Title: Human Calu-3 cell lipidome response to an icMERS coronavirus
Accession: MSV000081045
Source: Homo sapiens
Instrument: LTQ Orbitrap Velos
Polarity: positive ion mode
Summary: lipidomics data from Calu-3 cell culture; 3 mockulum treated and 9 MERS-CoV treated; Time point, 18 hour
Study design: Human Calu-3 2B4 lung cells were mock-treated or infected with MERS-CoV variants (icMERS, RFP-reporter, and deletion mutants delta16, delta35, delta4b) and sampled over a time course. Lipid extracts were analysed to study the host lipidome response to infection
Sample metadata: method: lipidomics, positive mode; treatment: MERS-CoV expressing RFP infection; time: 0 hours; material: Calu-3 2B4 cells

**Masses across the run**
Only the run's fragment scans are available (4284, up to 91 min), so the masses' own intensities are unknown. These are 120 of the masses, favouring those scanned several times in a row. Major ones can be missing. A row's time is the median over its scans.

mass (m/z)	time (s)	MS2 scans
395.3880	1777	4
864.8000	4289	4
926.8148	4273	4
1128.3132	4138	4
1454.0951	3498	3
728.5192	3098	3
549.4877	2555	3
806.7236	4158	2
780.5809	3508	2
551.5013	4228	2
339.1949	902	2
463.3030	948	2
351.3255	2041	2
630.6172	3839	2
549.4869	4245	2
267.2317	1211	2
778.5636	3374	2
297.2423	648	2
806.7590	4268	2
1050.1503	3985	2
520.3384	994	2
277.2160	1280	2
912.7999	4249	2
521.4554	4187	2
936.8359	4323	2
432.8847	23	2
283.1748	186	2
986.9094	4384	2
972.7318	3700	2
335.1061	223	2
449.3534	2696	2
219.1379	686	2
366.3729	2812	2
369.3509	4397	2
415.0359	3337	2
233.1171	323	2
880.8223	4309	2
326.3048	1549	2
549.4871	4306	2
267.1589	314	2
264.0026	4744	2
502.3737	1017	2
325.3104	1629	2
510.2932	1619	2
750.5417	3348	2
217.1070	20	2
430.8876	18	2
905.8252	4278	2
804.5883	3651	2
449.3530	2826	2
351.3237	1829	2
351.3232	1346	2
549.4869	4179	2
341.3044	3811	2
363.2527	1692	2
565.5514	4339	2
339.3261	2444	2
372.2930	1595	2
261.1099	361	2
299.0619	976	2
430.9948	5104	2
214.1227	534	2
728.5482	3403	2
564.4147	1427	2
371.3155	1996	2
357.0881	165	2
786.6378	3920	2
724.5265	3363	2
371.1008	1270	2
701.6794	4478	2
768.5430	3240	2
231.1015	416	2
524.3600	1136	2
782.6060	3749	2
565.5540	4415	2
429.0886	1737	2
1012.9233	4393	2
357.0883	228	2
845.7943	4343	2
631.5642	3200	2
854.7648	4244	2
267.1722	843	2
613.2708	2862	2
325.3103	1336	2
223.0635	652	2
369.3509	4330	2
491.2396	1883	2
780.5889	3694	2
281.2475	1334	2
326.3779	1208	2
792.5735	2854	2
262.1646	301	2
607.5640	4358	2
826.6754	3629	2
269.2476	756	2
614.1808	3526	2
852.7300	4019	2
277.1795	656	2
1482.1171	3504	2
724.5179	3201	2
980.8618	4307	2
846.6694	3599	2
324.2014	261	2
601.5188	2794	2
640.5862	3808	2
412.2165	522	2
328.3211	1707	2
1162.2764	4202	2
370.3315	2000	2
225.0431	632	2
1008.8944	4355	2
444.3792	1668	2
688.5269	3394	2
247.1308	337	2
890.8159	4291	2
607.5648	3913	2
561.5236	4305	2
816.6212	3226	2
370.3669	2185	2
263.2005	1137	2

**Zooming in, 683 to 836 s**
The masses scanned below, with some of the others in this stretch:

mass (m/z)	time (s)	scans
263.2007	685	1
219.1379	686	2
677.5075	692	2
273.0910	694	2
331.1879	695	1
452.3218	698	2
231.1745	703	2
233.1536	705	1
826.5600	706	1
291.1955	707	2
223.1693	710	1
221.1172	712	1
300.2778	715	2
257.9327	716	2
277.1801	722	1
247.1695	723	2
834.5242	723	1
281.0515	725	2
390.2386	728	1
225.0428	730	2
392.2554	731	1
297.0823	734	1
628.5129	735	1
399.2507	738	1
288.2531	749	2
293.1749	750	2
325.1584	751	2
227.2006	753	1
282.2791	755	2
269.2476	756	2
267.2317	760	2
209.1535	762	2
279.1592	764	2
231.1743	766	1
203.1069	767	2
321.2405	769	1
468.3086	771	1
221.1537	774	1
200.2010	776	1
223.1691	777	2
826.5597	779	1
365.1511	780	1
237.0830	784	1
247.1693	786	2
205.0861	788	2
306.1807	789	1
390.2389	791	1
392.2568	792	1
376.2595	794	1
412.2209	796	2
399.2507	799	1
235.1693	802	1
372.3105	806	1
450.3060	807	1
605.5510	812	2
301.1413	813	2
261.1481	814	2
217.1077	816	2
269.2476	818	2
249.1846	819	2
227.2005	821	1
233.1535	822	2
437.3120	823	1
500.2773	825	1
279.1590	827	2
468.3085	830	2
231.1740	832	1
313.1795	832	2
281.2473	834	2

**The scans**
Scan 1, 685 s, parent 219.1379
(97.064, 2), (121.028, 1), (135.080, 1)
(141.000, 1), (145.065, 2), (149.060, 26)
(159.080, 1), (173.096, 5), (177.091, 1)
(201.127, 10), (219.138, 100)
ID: Composition C14H19O2+; not identified further.

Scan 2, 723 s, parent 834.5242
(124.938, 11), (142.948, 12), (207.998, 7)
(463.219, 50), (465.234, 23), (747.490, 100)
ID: Ion formula probably C44H78NNaO10P+. This ion alone may not settle the call.

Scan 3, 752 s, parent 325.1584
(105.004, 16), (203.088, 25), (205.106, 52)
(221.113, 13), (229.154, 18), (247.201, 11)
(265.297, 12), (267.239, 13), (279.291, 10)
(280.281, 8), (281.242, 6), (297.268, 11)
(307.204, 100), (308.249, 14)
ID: Composition C24H21O+; not identified further. This scan alone may not settle the call. Much of the strong signal is not assigned to this ion.

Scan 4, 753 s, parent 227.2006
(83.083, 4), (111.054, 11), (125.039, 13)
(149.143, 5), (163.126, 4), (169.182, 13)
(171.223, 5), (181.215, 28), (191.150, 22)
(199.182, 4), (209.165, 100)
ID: Ion formula probably C14H27O2+. Possibly formed in the source. Much of the strong signal is not assigned to this ion.

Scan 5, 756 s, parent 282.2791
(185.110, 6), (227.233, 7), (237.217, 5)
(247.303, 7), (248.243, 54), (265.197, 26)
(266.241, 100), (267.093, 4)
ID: Ion formula probably C18H36NO+. Much of the strong signal is not assigned to this ion.

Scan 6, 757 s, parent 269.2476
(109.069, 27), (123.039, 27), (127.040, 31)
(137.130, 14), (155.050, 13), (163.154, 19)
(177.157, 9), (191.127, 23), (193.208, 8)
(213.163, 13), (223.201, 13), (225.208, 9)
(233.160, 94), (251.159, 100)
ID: Composition C17H33O2+; not identified further. This scan alone may not settle the call. Much of the strong signal is not assigned to this ion.

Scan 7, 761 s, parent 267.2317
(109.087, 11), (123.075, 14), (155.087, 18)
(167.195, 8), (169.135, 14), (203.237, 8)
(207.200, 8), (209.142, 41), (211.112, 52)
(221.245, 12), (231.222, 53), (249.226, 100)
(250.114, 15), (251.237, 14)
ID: Ion formula probably C17H31O2+. Much of the strong signal is not assigned to this ion.

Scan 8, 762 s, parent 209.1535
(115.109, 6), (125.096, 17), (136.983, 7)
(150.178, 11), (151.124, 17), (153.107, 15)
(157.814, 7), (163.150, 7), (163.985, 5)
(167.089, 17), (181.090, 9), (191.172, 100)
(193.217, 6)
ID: Ion formula probably C13H21O2+. Much of the strong signal is not assigned to this ion.

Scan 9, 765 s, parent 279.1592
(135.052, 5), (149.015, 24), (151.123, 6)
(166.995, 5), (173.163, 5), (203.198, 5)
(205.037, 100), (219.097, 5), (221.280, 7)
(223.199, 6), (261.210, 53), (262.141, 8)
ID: Composition C16H23O4+; not identified further. This scan alone may not settle the call. Much of the strong signal is not assigned to this ion.

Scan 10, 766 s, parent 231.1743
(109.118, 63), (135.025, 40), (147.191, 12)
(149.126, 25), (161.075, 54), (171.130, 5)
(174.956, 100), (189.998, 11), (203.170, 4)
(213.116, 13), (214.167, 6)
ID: Composition C16H23O+; not identified further. This scan alone may not settle the call. Much of the strong signal is not assigned to this ion.

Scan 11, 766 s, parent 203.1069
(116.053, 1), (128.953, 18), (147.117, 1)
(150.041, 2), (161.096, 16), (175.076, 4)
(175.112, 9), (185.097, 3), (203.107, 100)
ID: Losses from the precursor: H2O to 185.097, CO to 175.112, C2H4 to 175.076, C2H2O to 161.096. Composition C13H15O2+; not identified further.

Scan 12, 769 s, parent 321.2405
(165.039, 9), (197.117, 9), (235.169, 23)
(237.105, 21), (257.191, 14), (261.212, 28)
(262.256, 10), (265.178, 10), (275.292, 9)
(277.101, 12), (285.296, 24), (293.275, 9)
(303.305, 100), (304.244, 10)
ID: Ion formula probably C20H33O3+. This scan alone may not settle the call. Much of the strong signal is not assigned to this ion.

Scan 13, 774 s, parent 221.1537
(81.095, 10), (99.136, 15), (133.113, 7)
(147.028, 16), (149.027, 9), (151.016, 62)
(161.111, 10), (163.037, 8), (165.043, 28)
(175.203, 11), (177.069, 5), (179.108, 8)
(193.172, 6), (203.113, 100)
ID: Composition C14H21O2+; not identified further. This scan alone may not settle the call. Much of the strong signal is not assigned to this ion.

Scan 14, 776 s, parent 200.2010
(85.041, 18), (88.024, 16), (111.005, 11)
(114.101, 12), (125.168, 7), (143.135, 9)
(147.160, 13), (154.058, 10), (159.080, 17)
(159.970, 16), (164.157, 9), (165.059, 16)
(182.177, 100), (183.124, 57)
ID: Ion formula probably C12H26NO+. Much of the strong signal is not assigned to this ion.

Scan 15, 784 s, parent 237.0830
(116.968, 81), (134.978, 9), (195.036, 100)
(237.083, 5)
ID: Reads as inorganic or metal-containing ion.

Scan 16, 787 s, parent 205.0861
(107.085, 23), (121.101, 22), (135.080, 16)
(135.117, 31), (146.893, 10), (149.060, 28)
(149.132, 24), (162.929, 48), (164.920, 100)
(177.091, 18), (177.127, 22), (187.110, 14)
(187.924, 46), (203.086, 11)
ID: Losses from the precursor: CO to 177.091. Ion formula probably C12H13O3+. This spectrum alone may not be enough to confirm it.

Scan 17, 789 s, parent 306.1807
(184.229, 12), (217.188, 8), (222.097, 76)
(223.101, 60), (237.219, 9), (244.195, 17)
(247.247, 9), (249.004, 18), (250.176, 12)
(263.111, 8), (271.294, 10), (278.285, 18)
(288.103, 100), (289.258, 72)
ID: Ion formula probably C16H24N3O3+. This scan alone may not settle the call.

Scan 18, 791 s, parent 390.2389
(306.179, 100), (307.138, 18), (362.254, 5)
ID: Composition C21H32N3O4+; not identified further. This scan alone may not settle the call.

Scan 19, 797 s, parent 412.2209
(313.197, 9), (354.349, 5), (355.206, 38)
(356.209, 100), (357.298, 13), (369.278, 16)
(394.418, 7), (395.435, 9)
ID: Ion formula probably C21H31N3NaO4+. This ion alone may not settle the call.

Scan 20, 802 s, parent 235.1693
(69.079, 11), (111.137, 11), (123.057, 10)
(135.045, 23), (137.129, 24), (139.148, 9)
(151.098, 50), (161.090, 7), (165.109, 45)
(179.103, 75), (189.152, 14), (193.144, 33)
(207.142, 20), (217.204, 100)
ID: Composition C15H23O2+; not identified further. This scan alone may not settle the call. Much of the strong signal is not assigned to this ion.

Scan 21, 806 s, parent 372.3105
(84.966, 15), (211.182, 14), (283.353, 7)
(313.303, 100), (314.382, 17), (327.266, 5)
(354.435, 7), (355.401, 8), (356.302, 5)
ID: Ion formula probably C21H42NO4+. Much of the strong signal is not assigned to this ion.

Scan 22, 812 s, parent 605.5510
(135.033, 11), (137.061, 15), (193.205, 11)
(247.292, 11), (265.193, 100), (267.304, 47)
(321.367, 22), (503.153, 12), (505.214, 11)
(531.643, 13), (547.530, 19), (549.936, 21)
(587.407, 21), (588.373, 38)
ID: Composition C39H73O4+; not identified further. This scan alone may not settle the call.

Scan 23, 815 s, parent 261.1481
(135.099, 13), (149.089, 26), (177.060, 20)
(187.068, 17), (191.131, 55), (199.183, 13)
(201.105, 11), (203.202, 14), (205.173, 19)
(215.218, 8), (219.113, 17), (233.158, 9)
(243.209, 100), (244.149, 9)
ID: Composition C16H21O3+; not identified further. This scan alone may not settle the call. Much of the strong signal is not assigned to this ion.

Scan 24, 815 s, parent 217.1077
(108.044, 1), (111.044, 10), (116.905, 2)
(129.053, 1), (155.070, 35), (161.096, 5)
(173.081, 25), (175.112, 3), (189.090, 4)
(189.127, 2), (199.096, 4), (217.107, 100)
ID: Losses from the precursor: H2O to 199.096. Low-mass fragments fit 155.070 C8H11O3+, 111.044 C6H7O2+. Ranked ion formulas (unconfirmed): C10H17O5+, score 0.67. If right, neutral C10H16O5, [M+H]+. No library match.

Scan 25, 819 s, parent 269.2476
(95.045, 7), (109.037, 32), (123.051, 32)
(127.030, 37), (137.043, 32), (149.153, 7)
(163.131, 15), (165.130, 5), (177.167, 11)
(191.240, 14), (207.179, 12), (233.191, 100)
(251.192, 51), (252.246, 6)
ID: Composition C17H33O2+; not identified further. This scan alone may not settle the call. Much of the strong signal is not assigned to this ion.

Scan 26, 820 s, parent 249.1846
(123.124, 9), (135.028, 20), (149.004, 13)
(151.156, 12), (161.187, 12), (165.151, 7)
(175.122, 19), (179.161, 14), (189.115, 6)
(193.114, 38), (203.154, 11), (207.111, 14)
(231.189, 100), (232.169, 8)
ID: Composition C16H25O2+; not identified further. This scan alone may not settle the call. Much of the strong signal is not assigned to this ion.

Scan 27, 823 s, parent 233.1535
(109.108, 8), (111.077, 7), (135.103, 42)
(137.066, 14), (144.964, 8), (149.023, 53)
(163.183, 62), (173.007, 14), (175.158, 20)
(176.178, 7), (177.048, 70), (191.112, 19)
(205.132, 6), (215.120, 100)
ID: Composition C15H21O2+; not identified further. This scan alone may not settle the call. Much of the strong signal is not assigned to this ion.

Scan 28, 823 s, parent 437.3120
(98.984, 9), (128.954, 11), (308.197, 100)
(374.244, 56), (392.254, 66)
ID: Losses from the precursor: C2H7N to 392.254. Ion formula probably C23H41N4O4+.

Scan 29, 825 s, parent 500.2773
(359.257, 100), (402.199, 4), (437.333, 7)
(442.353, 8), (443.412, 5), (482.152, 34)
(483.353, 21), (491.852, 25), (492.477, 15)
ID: [M+H]+ of LPE 20:5, C25H42NO7P (rule-based lipid annotation).

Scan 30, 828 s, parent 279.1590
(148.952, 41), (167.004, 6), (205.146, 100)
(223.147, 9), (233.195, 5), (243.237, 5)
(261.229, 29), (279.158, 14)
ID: Composition C16H23O4+; not identified further. This scan alone may not settle the call. Much of the strong signal is not assigned to this ion.

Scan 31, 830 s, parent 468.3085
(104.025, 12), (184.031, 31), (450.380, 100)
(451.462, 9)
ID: Composition C22H47NO7P+; not identified further. This scan alone may not settle the call. Much of the strong signal is not assigned to this ion.

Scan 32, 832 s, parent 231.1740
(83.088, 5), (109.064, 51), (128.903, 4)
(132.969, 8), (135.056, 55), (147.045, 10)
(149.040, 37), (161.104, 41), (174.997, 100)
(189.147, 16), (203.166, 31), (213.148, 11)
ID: Composition C16H23O+; not identified further. This scan alone may not settle the call. Much of the strong signal is not assigned to this ion.

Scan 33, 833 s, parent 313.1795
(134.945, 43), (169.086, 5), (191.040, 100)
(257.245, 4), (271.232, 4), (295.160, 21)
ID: Composition C20H25O3+; not identified further. This scan alone may not settle the call. Much of the strong signal is not assigned to this ion.

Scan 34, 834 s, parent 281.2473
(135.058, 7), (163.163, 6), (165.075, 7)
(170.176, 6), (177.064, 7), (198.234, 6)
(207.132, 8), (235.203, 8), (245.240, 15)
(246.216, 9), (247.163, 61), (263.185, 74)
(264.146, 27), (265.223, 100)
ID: Composition C18H33O2+; not identified further. This scan alone may not settle the call. Much of the strong signal is not assigned to this ion.

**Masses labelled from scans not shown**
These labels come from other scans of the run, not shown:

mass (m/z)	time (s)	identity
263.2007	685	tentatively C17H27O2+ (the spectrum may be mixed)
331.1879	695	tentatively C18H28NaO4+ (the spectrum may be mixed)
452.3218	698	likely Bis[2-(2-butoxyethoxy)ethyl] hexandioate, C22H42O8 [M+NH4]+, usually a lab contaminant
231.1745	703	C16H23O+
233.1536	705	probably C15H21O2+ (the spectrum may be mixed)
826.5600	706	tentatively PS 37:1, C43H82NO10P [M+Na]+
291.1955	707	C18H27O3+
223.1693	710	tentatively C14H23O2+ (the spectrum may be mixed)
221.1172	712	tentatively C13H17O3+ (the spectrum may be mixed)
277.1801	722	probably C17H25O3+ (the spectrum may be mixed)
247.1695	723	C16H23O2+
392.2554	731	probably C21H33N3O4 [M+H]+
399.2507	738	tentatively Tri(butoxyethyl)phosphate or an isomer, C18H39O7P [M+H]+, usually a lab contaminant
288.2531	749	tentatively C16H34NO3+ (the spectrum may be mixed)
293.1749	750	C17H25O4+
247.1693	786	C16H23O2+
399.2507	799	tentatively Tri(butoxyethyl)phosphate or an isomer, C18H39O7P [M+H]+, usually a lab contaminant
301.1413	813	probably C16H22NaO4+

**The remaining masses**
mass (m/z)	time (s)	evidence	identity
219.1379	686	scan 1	C14H19O2+
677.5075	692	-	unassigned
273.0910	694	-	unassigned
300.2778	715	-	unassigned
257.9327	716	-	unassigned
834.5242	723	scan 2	tentatively C44H78NNaO10P+
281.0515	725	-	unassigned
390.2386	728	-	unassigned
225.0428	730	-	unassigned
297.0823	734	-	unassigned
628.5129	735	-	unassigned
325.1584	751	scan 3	probably C24H21O+ (the spectrum may be mixed)
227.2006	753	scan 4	tentatively C14H27O2+ (the spectrum may be mixed)
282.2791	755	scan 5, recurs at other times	tentatively C18H36NO+ (the spectrum may be mixed) (perhaps background, or a peak's tail)
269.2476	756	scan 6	probably C17H33O2+ (the spectrum may be mixed)
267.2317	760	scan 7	tentatively C17H31O2+ (the spectrum may be mixed)
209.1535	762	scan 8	tentatively C13H21O2+ (the spectrum may be mixed)
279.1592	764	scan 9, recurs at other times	probably C16H23O4+ (the spectrum may be mixed) (perhaps background, or a peak's tail)
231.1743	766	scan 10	probably C16H23O+ (the spectrum may be mixed)
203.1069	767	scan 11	C13H15O2+
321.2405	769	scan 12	tentatively C20H33O3+ (the spectrum may be mixed)
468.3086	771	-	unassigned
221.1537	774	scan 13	probably C14H21O2+ (the spectrum may be mixed)
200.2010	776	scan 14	tentatively C12H26NO+ (the spectrum may be mixed)
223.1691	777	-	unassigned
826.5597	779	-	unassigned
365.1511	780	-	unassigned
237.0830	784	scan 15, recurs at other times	probably an inorganic or metal-containing ion (perhaps background, or a peak's tail)
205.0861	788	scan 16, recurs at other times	tentatively C12H13O3+ (perhaps background, or a peak's tail)
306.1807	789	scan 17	tentatively C16H24N3O3+
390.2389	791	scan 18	probably C21H32N3O4+
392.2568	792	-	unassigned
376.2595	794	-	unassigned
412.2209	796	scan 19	tentatively C21H31N3NaO4+
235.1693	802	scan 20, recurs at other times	probably C15H23O2+ (the spectrum may be mixed) (perhaps background, or a peak's tail)
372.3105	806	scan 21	tentatively C21H42NO4+ (the spectrum may be mixed)
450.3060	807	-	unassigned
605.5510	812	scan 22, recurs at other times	probably C39H73O4+ (perhaps background, or a peak's tail)
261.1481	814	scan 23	probably C16H21O3+ (the spectrum may be mixed)
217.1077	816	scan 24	unassigned
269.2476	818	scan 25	probably C17H33O2+ (the spectrum may be mixed)
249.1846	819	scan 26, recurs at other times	probably C16H25O2+ (the spectrum may be mixed) (perhaps background, or a peak's tail)
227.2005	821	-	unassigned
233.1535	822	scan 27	probably C15H21O2+ (the spectrum may be mixed)
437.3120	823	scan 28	tentatively C23H41N4O4+
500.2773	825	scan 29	LPE 20:5, C25H42NO7P [M+H]+
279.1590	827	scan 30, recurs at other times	probably C16H23O4+ (the spectrum may be mixed) (perhaps background, or a peak's tail)
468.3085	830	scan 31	probably C22H47NO7P+ (the spectrum may be mixed)
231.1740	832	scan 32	probably C16H23O+ (the spectrum may be mixed)
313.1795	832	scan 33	probably C20H25O3+ (the spectrum may be mixed)
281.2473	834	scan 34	probably C18H33O2+ (the spectrum may be mixed)